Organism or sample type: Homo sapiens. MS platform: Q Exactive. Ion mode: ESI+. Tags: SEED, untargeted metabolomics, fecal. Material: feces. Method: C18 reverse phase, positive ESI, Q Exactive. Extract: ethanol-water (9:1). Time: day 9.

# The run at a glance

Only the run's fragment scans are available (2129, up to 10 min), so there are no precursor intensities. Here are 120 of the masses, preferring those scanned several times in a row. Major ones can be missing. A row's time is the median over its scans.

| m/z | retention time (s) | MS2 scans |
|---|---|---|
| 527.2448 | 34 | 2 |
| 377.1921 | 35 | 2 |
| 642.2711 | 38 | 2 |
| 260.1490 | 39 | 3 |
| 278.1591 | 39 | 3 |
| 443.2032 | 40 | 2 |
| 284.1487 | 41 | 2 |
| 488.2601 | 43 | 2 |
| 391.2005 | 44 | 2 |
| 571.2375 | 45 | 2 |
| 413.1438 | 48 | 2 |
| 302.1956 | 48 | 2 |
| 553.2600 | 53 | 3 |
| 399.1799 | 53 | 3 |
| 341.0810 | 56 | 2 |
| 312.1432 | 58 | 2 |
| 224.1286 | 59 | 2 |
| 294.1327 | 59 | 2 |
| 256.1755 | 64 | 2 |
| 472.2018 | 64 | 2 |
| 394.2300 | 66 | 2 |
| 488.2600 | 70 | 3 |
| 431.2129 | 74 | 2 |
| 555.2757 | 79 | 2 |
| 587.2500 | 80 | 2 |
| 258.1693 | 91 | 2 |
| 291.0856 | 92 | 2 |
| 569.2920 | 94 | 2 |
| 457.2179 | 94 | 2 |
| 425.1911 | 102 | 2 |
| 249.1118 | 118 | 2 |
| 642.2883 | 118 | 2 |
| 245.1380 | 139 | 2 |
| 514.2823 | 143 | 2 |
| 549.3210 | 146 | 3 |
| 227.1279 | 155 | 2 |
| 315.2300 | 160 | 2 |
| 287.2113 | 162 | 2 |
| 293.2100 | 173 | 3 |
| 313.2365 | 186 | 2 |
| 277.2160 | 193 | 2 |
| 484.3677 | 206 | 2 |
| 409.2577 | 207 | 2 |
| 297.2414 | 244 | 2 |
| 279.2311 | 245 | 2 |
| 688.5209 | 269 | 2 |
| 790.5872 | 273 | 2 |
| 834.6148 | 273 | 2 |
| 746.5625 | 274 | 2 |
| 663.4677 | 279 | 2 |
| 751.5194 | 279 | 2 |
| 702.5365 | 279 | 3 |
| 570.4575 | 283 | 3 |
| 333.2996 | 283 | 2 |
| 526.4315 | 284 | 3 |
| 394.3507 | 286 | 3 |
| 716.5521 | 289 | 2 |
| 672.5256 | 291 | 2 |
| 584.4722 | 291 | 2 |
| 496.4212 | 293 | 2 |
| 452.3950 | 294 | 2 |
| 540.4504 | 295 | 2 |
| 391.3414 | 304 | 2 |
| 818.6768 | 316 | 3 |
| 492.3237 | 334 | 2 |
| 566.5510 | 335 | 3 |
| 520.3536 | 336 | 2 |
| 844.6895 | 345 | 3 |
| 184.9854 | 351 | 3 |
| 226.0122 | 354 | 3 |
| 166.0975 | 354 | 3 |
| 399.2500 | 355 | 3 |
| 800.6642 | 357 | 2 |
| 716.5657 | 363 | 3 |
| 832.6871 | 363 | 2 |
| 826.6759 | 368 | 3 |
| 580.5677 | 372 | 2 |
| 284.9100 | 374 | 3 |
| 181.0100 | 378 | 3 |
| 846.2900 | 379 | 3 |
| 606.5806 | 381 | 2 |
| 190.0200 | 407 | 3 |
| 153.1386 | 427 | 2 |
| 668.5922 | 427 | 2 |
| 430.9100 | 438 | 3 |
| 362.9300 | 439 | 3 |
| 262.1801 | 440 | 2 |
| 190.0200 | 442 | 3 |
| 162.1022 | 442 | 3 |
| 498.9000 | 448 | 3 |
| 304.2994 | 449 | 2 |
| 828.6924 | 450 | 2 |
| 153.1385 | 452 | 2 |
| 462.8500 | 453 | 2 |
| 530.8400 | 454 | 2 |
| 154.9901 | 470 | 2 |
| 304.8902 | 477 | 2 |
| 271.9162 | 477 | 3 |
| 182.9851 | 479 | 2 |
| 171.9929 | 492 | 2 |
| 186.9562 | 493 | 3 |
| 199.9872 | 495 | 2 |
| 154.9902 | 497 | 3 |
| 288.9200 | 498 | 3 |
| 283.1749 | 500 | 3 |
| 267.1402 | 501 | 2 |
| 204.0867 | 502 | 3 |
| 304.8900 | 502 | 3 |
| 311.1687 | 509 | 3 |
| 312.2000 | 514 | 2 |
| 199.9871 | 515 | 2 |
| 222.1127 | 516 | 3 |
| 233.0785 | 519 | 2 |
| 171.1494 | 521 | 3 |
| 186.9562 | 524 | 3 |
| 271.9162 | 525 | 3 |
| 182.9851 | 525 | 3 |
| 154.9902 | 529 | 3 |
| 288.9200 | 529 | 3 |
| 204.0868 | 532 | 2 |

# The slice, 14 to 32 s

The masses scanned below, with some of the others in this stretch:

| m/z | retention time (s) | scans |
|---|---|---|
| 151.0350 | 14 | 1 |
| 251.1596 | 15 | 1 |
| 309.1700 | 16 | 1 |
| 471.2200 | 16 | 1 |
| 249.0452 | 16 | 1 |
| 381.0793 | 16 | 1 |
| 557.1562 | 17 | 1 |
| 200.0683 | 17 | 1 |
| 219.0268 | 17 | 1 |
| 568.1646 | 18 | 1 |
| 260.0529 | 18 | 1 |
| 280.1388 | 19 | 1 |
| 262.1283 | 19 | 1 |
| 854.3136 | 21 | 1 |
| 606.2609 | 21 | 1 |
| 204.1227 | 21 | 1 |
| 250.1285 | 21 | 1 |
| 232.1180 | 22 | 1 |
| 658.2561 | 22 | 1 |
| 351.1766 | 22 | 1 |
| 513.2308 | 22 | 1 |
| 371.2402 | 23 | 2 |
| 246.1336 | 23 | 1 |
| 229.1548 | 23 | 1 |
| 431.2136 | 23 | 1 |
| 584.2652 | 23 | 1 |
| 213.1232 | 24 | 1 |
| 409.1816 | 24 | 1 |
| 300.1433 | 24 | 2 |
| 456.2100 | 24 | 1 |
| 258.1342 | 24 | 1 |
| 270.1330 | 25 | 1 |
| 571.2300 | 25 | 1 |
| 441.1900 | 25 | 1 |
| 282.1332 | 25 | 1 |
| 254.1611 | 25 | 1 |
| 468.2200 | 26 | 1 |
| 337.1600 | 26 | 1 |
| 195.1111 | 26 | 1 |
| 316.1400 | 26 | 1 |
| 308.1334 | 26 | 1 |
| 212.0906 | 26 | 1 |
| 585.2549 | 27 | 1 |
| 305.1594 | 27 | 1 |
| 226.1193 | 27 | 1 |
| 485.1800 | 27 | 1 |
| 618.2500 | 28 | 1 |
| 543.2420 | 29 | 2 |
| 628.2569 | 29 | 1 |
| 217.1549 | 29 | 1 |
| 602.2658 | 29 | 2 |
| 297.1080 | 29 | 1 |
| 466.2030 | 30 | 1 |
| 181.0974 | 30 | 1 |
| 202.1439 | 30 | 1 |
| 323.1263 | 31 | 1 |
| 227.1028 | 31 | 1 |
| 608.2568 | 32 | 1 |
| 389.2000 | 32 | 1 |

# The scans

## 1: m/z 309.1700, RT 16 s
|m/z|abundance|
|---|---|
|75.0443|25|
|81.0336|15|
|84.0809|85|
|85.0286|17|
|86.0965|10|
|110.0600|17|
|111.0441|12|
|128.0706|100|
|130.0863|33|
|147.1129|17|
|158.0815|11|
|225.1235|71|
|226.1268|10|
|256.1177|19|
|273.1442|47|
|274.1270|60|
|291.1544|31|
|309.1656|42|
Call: Fragments with one fitting formula: 158.0815 C7H12NO3+, 147.1129 C6H15N2O2+, 86.0965 C5H12N+, 85.0286 C4H5O2+, 84.0809 C5H10N+, 75.0443 C3H7O2+.

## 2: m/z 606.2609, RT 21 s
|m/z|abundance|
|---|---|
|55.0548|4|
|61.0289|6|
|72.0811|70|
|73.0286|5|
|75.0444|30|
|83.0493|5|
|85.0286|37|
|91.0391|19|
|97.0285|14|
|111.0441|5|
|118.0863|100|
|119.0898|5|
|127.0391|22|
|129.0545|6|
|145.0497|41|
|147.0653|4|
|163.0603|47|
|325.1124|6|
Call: Best ion formula, uncertain: C23H44NO17+.
Peak assignments: 55.0548 C4H7+ | 61.0289 C2H5O2+ | 72.0811 C4H10N+ | 73.0286 C3H5O2+ | 75.0444 C3H7O2+ | 83.0493 C5H7O+ | 85.0286 C4H5O2+ | 91.0391 C3H7O3+ | 97.0285 C5H5O2+ | 111.0441 C6H7O2+ | 118.0863 C5H12NO2+ | 127.0391 C6H7O3+ | 129.0545 C6H9O3+ | 145.0497 C6H9O4+ | 163.0603 C6H11O5+ | 325.1124 C12H21O10+

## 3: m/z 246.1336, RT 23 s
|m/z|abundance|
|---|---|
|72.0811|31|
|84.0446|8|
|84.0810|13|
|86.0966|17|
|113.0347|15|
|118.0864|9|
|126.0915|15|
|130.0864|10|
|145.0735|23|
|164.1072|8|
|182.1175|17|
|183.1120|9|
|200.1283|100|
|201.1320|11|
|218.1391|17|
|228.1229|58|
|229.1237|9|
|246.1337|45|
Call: Ion formula C11H20NO5+; adduct and structure open. Class: Carboxylic acids and derivatives.
Peak assignments: 72.0811 C4H10N+ | 84.0446 C4H6NO+ | 84.0810 C5H10N+ | 86.0966 C5H12N+ | 118.0864 C5H12NO2+ | 126.0915 C7H12NO+ | 130.0864 C6H12NO2+ | 164.1072 C10H14NO+ | 182.1175 C10H16NO2+ (CH2O2 + H2O lost) | 200.1283 C10H18NO3+ (CH2O2 lost) | 218.1391 C10H20NO4+ (CO lost) | 228.1229 C11H18NO4+ (H2O lost) | 246.1337 C11H20NO5+ (precursor)

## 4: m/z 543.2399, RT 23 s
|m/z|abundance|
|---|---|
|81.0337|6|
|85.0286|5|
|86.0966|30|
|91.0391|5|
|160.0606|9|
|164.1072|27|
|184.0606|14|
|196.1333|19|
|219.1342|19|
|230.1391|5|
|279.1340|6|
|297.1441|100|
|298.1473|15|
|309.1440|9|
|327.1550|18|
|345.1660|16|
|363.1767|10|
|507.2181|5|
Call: Best ion formula, uncertain: C21H39N2O14+.
Peak assignments: 81.0337 C5H5O+ | 85.0286 C4H5O2+ | 86.0966 C5H12N+ | 91.0391 C3H7O3+ | 160.0606 C6H10NO4+ | 164.1072 C10H14NO+ | 184.0606 C8H10NO4+ | 196.1333 C11H18NO2+ | 219.1342 C9H19N2O4+ | 230.1391 C11H20NO4+ | 279.1340 C14H19N2O4+ | 297.1441 C14H21N2O5+ | 345.1660 C15H25N2O7+ | 363.1767 C15H27N2O8+ | 507.2181 C21H35N2O12+ (2 H2O lost)

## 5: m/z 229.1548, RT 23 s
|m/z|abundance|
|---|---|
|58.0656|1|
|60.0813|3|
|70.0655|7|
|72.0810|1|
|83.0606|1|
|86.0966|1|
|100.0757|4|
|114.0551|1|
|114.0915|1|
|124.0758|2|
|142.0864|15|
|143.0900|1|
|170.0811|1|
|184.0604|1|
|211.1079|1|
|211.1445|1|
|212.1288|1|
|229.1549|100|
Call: [M]+ of C11H21N2O3; best candidate, uncertain: Tmap, CC(C(=O)N1CCCC1C(=O)[O-])[N+](C)(C)C. Class: Carboxylic acids and derivatives.
Peak assignments: 58.0656 C3H8N+ | 60.0813 C3H10N+ | 70.0655 C4H8N+ | 72.0810 C4H10N+ | 83.0606 C4H7N2+ | 86.0966 C5H12N+ | 100.0757 C5H10NO+ | 114.0551 C5H8NO2+ | 114.0915 C6H12NO+ | 124.0758 C7H10NO+ | 142.0864 C7H12NO2+ (C4H9NO lost) | 170.0811 C8H12NO3+ (C3H9N lost) | 211.1445 C11H19N2O2+ (H2O lost) | 212.1288 C11H18NO3+ (NH3 lost) | 229.1549 C11H21N2O3+ (precursor)
Structure candidates for C11H20N2O3 [M]+, most likely first: Tmap, CC(C(=O)N1CCCC1C(=O)[O-])[N+](C)(C)C 0.69 | other 0.31

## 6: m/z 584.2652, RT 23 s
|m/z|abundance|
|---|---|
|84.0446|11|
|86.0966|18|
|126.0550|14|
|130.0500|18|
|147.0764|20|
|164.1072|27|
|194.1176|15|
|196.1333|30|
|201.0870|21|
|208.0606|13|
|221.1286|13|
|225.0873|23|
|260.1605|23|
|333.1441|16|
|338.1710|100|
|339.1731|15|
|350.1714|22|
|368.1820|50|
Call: C23H42N3O14+; most likely C23H41N3O14 as [M+H]+. No structure assigned. A better scan would help confirm this.
Peak assignments: 84.0446 C4H6NO+ | 86.0966 C5H12N+ | 126.0550 C6H8NO2+ | 130.0500 C5H8NO3+ | 147.0764 C5H11N2O3+ | 164.1072 C10H14NO+ | 194.1176 C11H16NO2+ | 196.1333 C11H18NO2+ | 201.0870 C8H13N2O4+ | 208.0606 C10H10NO4+ | 221.1286 C12H17N2O2+ | 225.0873 C10H13N2O4+ | 260.1605 C11H22N3O4+ | 338.1710 C18H26O6+• | 368.1820 C19H28O7+•

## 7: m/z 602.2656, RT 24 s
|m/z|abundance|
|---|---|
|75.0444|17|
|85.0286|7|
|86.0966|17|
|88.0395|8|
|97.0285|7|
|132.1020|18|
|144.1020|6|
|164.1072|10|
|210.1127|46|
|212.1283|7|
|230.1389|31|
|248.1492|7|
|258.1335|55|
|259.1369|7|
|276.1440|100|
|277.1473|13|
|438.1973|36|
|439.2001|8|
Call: C24H44NO16+; most likely C24H43NO16 as [M+H]+. No structure assigned.
Peak assignments: 75.0444 C3H7O2+ | 85.0286 C4H5O2+ | 86.0966 C5H12N+ | 88.0395 C3H6NO2+ | 97.0285 C5H5O2+ | 132.1020 C6H14NO2+ | 144.1020 C7H14NO2+ | 164.1072 C10H14NO+ | 210.1127 C11H16NO3+ | 212.1283 C11H18NO3+ | 230.1389 C11H20NO4+ | 248.1492 C11H22NO5+ | 258.1335 C12H20NO5+ | 276.1440 C12H22NO6+ | 438.1973 C18H32NO11+

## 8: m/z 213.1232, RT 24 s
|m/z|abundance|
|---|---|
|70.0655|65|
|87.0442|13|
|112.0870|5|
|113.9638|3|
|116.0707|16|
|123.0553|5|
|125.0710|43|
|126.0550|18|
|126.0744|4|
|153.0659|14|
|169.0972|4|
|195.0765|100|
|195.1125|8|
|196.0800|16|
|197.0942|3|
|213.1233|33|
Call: C10H17N2O3+; most likely C10H16N2O3 as [M+H]+. No structure assigned. Class: Carboxylic acids and derivatives.
Peak assignments: 70.0655 C4H8N+ | 87.0442 C4H7O2+ | 116.0707 C5H10NO2+ (C5H7NO lost) | 123.0553 C6H7N2O+ (C4H10O2 lost) | 125.0710 C6H9N2O+ (C4H8O2 lost) | 126.0550 C6H8NO2+ (C4H9NO lost) | 153.0659 C7H9N2O2+ (C3H8O lost) | 195.1125 C10H15N2O2+ (H2O lost) | 213.1233 C10H17N2O3+ (precursor)
Structure candidates for C10H16N2O3 [M+H]+, most likely first: Pro-Pro, O=C(O)C1CCCN1C(=O)C1CCCN1 0.22 | other 0.78

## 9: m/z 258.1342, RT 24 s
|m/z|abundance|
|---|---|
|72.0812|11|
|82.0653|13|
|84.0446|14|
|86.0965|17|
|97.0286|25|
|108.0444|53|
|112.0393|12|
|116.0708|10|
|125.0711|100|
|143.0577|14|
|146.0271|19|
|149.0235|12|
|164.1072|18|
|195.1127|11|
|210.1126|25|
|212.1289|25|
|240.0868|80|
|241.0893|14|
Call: C12H20NO5+; most likely C12H19NO5 as [M+H]+. No structure assigned. Class: Carboxylic acids and derivatives. A better scan would help confirm this.
Peak assignments: 72.0812 C4H10N+ | 82.0653 C5H8N+ | 84.0446 C4H6NO+ | 86.0965 C5H12N+ | 97.0286 C5H5O2+ | 108.0444 C6H6NO+ | 112.0393 C5H6NO2+ | 116.0708 C5H10NO2+ | 164.1072 C10H14NO+ (C2H6O4 lost) | 210.1126 C11H16NO3+ (CH4O2 lost) | 212.1289 C11H18NO3+ (CH2O2 lost)
Structure candidates for C12H19NO5 [M+H]+, most likely first: 2-[[(E)-hept-2-enoyl]amino]pentanedioic acid, CCCCC=CC(=O)NC(CCC(=O)O)C(=O)O 0.07 | 2-(cyclohexanecarbonylamino)pentanedioic acid, O=C(O)CCC(NC(=O)C1CCCCC1)C(=O)O 0.06 | other 0.87

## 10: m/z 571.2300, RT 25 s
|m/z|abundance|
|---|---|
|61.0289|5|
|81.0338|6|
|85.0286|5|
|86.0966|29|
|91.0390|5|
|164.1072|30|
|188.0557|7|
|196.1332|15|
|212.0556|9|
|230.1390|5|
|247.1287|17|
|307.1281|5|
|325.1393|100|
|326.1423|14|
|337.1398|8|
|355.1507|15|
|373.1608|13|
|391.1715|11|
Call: Fragments with one fitting formula: 86.0966 C5H12N+, 85.0286 C4H5O2+, 81.0338 C5H5O+.

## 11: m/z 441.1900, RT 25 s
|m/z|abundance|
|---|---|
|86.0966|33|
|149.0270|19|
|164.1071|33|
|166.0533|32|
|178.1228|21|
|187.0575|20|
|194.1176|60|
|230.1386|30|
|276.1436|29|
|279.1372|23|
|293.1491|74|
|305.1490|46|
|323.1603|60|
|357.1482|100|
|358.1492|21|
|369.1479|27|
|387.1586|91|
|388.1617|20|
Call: Mass differences fit 3 H2O to 387.1586, C6H10O5 to 279.1372. Fragments with one fitting formula: 86.0966 C5H12N+. Candidate ion formulas, none certain: C17H33N2O9S+, score 0.12.

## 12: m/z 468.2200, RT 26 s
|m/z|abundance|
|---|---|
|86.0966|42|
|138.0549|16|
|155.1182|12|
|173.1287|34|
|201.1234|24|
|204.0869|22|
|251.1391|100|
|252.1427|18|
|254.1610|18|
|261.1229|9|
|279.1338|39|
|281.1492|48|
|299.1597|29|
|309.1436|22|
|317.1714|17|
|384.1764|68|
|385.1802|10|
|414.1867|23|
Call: C18H34N3O11+; most likely C18H33N3O11 as [M+H]+. No structure assigned.
Peak assignments: 86.0966 C5H12N+ | 138.0549 C7H8NO2+ | 155.1182 C8H15N2O+ | 173.1287 C8H17N2O2+ | 201.1234 C9H17N2O3+ | 204.0869 C8H14NO5+ | 251.1391 C13H19N2O3+ | 254.1610 C10H24NO6+ | 299.1597 C14H23N2O5+ | 309.1436 C15H21N2O5+ | 317.1714 C14H25N2O6+ | 384.1764 C17H26N3O7+ | 414.1867 C18H28N3O8+ (3 H2O lost)

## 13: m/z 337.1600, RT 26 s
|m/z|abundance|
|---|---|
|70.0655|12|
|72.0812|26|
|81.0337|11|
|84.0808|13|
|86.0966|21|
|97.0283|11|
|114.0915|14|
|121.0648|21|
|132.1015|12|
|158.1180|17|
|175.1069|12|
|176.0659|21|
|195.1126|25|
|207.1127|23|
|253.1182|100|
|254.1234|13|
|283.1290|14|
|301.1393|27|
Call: Best ion formula, uncertain: C13H25N2O8+. This ion alone may not settle the call.
Peak assignments: 70.0655 C4H8N+ | 72.0812 C4H10N+ | 81.0337 C5H5O+ | 84.0808 C5H10N+ | 86.0966 C5H12N+ | 97.0283 C5H5O2+ | 114.0915 C6H12NO+ | 121.0648 C8H9O+ | 132.1015 C6H14NO2+ | 158.1180 C8H16NO2+ | 175.1069 C7H15N2O3+ | 195.1126 C10H15N2O2+ | 207.1127 C11H15N2O2+ | 253.1182 C12H17N2O4+ | 283.1290 C13H19N2O5+ (3 H2O lost) | 301.1393 C13H21N2O6+ (2 H2O lost)

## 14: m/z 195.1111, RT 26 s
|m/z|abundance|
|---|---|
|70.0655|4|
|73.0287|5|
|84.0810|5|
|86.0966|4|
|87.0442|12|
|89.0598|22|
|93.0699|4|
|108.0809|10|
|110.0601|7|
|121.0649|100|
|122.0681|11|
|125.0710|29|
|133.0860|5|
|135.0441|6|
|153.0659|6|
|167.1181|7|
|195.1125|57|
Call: Comes out with scan 8, and together they fit one molecule, C10H16N2O3, as [M+H]+ there and [M+H-H2O]+ here. That would make the ion C10H15N2O2+.
Peak assignments: 70.0655 C4H8N+ | 73.0287 C3H5O2+ | 84.0810 C5H10N+ | 86.0966 C5H12N+ | 87.0442 C4H7O2+ | 93.0699 C7H9+ | 108.0809 C7H10N+ (C3H5NO2 lost) | 110.0601 C6H8NO+ (C4H7NO lost) | 121.0649 C8H9O+ (C2H6N2O lost) | 125.0710 C6H9N2O+ (C4H6O lost) | 135.0441 C8H7O2+ (C2H8N2 lost) | 153.0659 C7H9N2O2+ (C3H6 lost) | 167.1181 C9H15N2O+ (CO lost) | 195.1125 C10H15N2O2+ (precursor)
Structure candidates for C10H14N2O2 [M+H]+, most likely first: O=C1C2CCCN2C(=O)C2CCCN12 0.22 | C=CCC1NC(=O)C2CCCN2C1=O 0.09 | other 0.69

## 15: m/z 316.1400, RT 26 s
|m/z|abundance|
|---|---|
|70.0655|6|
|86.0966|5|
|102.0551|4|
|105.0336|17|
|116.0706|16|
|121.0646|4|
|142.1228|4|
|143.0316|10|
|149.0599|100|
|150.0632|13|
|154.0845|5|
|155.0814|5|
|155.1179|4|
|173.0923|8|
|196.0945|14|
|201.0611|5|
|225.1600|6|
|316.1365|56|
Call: Fragments with one fitting formula: 116.0706 C5H10NO2+, 70.0655 C4H8N+.

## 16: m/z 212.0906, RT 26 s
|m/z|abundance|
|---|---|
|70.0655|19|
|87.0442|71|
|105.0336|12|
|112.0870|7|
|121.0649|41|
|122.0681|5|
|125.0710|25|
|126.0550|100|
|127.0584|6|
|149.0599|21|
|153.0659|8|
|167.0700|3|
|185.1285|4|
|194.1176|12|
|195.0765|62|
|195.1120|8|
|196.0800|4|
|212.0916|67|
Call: C10H14NO4+; most likely C10H13NO4 as [M+H]+. No structure assigned.
Peak assignments: 70.0655 C4H8N+ | 87.0442 C4H7O2+ | 105.0336 C7H5O+ | 121.0649 C8H9O+ (C2H5NO3 lost) | 126.0550 C6H8NO2+ (C4H6O2 lost) | 149.0599 C9H9O2+ (CH5NO2 lost) | 212.0916 C10H14NO4+ (precursor)

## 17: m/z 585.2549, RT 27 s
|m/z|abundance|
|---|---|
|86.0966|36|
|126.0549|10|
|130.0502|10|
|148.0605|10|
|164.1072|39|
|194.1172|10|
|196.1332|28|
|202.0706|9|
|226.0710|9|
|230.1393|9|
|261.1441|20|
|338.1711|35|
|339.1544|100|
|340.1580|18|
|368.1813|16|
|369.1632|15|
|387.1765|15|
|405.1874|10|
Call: Fragments with one fitting formula: 130.0502 C5H8NO3+, 86.0966 C5H12N+.

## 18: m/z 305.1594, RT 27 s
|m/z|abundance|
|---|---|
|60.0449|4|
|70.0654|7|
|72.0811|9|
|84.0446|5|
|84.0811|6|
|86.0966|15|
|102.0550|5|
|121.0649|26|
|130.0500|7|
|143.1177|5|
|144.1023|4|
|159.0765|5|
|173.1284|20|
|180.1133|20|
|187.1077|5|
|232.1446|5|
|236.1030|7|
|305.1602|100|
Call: Best ion formula, uncertain: C15H21N4O3+.
Peak assignments: 60.0449 C2H6NO+ | 70.0654 C4H8N+ | 72.0811 C4H10N+ | 84.0446 C4H6NO+ | 84.0811 C5H10N+ | 86.0966 C5H12N+ | 102.0550 C4H8NO2+ | 121.0649 C8H9O+ | 130.0500 C5H8NO3+ | 143.1177 C7H15N2O+ | 144.1023 C7H14NO2+ | 159.0765 C6H11N2O3+ | 173.1284 C8H17N2O2+ | 180.1133 C9H14N3O+ | 187.1077 C8H15N2O3+ | 232.1446 C13H18N3O+ (C2H3NO2 lost) | 236.1030 C11H14N3O3+ (C4H7N lost) | 305.1602 C15H21N4O3+ (precursor)

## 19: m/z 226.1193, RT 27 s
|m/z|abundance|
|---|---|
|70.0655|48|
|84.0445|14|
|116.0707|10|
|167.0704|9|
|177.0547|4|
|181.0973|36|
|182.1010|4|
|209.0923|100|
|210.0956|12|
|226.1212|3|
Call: C10H16N3O3+; most likely C10H15N3O3 as [M+H]+. No structure assigned. Class: Carboxylic acids and derivatives.
Peak assignments: 70.0655 C4H8N+ | 84.0445 C4H6NO+ | 116.0707 C5H10NO2+ | 167.0704 C9H11O3+ (CH5N3 lost) | 181.0973 C9H13N2O2+ (CH3NO lost) | 209.0923 C10H13N2O3+ (NH3 lost) | 226.1212 C10H16N3O3+ (precursor)
Structure candidates for C10H15N3O3 [M+H]+, most likely first: NC(=O)CCC1NC(=O)C2CCCN2C1=O (in silico) 0.20 | NC(=O)C1CCC(=O)N2CCCC2C(=O)N1 0.04 | NC(=O)C1CCCN1C(=O)C1CCC(=O)N1 0.03 | other 0.73

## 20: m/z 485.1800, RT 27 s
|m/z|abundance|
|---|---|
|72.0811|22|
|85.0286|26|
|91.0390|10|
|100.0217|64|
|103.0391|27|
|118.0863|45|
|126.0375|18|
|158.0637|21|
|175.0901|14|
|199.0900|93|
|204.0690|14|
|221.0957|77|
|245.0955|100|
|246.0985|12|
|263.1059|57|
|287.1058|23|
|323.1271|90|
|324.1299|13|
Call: Mass differences fit C6H10O5 to 323.1271. Fragments with one fitting formula: 118.0863 C5H12NO2+, 103.0391 C4H7O3+, 91.0390 C3H7O3+, 85.0286 C4H5O2+, 72.0811 C4H10N+.

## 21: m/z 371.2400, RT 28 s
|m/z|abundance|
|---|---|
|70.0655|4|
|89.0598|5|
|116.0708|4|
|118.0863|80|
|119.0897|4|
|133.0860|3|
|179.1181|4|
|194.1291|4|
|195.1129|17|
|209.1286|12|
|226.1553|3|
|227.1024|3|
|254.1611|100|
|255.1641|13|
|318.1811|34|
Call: Fragments with one fitting formula: 118.0863 C5H12NO2+, 89.0598 C4H9O2+.

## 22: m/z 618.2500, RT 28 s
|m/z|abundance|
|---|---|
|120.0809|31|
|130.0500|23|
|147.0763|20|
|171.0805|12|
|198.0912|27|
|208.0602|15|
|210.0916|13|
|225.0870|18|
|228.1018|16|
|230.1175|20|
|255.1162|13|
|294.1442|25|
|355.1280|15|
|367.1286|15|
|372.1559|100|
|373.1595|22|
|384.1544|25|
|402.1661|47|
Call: Best ion formula, uncertain: C26H40N3O14+.
Peak assignments: 120.0809 C8H10N+ | 130.0500 C5H8NO3+ | 147.0763 C5H11N2O3+ | 171.0805 C12H11O+ | 198.0912 C13H12NO+ | 208.0602 C10H10NO4+ | 210.0916 C14H12NO+ | 225.0870 C10H13N2O4+ | 228.1018 C14H14NO2+ | 230.1175 C14H16NO2+ | 255.1162 C20H15+ | 294.1442 C14H20N3O4+ | 355.1280 C16H21NO8+• | 372.1559 C21H24O6+• | 384.1544 C17H24N2O8+• | 402.1661 C22H26O7+•

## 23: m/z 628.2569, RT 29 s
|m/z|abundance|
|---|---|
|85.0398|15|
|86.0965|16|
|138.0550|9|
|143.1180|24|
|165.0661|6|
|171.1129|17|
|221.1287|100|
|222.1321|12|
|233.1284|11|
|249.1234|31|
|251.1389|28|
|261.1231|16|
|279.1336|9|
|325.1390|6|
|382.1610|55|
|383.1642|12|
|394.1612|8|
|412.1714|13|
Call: Fragments with one fitting formula: 86.0965 C5H12N+, 85.0398 C3H5N2O+.

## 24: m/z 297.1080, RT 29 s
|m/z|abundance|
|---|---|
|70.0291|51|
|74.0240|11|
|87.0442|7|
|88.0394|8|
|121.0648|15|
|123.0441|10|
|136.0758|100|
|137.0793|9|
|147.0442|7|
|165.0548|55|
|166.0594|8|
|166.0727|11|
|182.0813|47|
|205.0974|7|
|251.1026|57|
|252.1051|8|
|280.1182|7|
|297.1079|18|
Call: [M+H]+ of C13H16N2O6; best candidate, uncertain: NC(CC(=O)NC(Cc1ccc(O)cc1)C(=O)O)C(=O)O.
Peak assignments: 70.0291 C3H4NO+ | 74.0240 C2H4NO2+ | 87.0442 C4H7O2+ | 88.0394 C3H6NO2+ | 121.0648 C8H9O+ | 123.0441 C7H7O2+ | 136.0758 C8H10NO+ | 147.0442 C9H7O2+ | 165.0548 C9H9O3+ | 166.0727 C8H10N2O2+• | 182.0813 C9H12NO3+ | 205.0974 C11H13N2O2+ (C2H4O4 lost) | 251.1026 C12H15N2O4+ (CH2O2 lost) | 297.1079 C13H17N2O6+ (precursor)
Structure candidates for C13H16N2O6 [M+H]+, most likely first: NC(CC(=O)NC(Cc1ccc(O)cc1)C(=O)O)C(=O)O 0.61 | Aspartyltyrosine, NC(CC(=O)O)C(=O)NC(Cc1ccc(O)cc1)C(=O)O 0.09 | other 0.30

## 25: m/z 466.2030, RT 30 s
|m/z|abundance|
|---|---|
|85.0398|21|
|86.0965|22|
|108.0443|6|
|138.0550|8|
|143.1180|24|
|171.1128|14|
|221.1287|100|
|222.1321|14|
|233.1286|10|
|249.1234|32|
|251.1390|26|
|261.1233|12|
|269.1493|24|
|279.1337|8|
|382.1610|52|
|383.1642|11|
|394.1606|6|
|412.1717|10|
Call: Best ion formula, uncertain: C18H32N3O11+.
Peak assignments: 85.0398 C3H5N2O+ | 86.0965 C5H12N+ | 108.0443 C6H6NO+ | 138.0550 C7H8NO2+ | 143.1180 C7H15N2O+ | 171.1128 C8H15N2O2+ | 221.1287 C12H17N2O2+ | 233.1286 C13H17N2O2+ | 249.1234 C13H17N2O3+ | 251.1390 C13H19N2O3+ | 269.1493 C13H21N2O4+ | 382.1610 C17H24N3O7+ | 394.1606 C18H24N3O7+ | 412.1717 C18H26N3O8+ (3 H2O lost)

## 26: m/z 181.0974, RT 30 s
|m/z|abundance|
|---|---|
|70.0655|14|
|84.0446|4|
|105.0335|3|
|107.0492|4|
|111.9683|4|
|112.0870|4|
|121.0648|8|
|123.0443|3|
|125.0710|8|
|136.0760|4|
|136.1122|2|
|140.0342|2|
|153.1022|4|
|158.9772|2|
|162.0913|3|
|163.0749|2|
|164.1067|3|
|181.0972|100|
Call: Best ion formula, uncertain: C9H13N2O2+. May be an in-source fragment.
Peak assignments: 70.0655 C4H8N+ | 84.0446 C4H6NO+ (C5H7NO lost) | 105.0335 C7H5O+ (C2H8N2O lost) | 107.0492 C7H7O+ (C2H6N2O lost) | 121.0648 C8H9O+ (CH4N2O lost) | 123.0443 C7H7O2+ (C2H6N2 lost) | 125.0710 C6H9N2O+ (C3H4O lost) | 136.0760 C8H10NO+ (CH3NO lost) | 153.1022 C8H13N2O+ (CO lost) | 181.0972 C9H13N2O2+ (precursor)

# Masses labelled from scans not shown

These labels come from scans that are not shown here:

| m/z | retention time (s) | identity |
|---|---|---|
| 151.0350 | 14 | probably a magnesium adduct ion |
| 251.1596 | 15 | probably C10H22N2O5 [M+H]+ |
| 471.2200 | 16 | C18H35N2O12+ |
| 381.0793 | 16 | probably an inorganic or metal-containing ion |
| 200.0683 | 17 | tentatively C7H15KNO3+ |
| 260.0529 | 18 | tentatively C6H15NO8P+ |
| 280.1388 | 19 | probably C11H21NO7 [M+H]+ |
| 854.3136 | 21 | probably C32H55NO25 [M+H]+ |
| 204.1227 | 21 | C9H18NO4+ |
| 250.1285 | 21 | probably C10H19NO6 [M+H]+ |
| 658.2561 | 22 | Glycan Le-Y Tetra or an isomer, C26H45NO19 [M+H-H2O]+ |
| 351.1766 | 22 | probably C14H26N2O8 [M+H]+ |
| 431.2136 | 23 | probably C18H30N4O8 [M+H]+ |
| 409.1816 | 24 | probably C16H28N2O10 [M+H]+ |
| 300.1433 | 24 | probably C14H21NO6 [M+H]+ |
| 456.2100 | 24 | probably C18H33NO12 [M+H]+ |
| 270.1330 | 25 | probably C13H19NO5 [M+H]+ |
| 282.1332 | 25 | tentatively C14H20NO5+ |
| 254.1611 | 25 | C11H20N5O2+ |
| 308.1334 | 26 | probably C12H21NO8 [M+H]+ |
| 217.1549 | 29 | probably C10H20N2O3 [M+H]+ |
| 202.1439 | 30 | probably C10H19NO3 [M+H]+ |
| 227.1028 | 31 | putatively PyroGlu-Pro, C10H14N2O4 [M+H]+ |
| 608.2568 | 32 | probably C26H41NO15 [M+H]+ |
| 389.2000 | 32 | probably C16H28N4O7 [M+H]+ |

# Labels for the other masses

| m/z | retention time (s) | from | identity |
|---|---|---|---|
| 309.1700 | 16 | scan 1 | unlabelled |
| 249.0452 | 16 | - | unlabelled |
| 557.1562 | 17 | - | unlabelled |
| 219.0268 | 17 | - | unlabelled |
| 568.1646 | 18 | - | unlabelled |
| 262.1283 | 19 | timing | probably [M+H-H2O]+ of the molecule that gives 280.1388 (C11H21NO7) |
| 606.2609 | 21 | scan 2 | tentatively C23H44NO17+ |
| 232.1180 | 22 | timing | probably [M+H-H2O]+ of the molecule that gives 250.1285 (C10H19NO6) |
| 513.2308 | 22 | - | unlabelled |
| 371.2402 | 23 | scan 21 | unlabelled |
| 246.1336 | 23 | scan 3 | C11H20NO5+ |
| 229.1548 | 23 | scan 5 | tentatively Tmap, C11H21N2O3 [M]+ |
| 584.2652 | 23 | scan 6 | probably C23H41N3O14 [M+H]+ |
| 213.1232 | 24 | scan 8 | probably C10H16N2O3 [M+H]+ |
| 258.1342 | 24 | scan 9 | probably C12H19NO5 [M+H]+ |
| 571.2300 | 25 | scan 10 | unlabelled |
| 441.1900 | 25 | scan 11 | unlabelled |
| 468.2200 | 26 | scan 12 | probably C18H33N3O11 [M+H]+ |
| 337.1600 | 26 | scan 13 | tentatively C13H25N2O8+ |
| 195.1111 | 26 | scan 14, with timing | probably [M+H-H2O]+ of the molecule that gives 213.1232 (C10H16N2O3) |
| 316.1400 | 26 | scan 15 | unlabelled |
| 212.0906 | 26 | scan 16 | probably C10H13NO4 [M+H]+ |
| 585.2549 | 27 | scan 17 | unlabelled |
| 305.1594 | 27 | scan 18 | tentatively C15H21N4O3+ |
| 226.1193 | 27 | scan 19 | probably C10H15N3O3 [M+H]+ |
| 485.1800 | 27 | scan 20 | unlabelled |
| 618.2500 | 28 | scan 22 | tentatively C26H40N3O14+ |
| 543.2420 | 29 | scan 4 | tentatively C21H39N2O14+ |
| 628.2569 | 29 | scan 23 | unlabelled |
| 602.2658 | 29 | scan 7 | probably C24H43NO16 [M+H]+ |
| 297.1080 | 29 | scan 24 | tentatively NC(CC(=O)NC(Cc1ccc(O)cc1)C(=O)O)C(=O)O, C13H16N2O6 [M+H]+ |
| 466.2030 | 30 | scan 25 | tentatively C18H32N3O11+ |
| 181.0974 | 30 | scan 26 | tentatively C9H13N2O2+ |
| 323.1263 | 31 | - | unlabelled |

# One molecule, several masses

- At 19 s, 2 masses probably come from one molecule, C11H21NO7: 280.1388 [M+H]+ and 262.1283 [M+H-H2O]+.
- At 21 s, 2 masses probably come from one molecule, C10H19NO6: 250.1285 [M+H]+ and 232.1180 [M+H-H2O]+.
- At 24 s, 2 masses probably come from one molecule, C10H16N2O3: 213.1232 [M+H]+ and 195.1111 [M+H-H2O]+.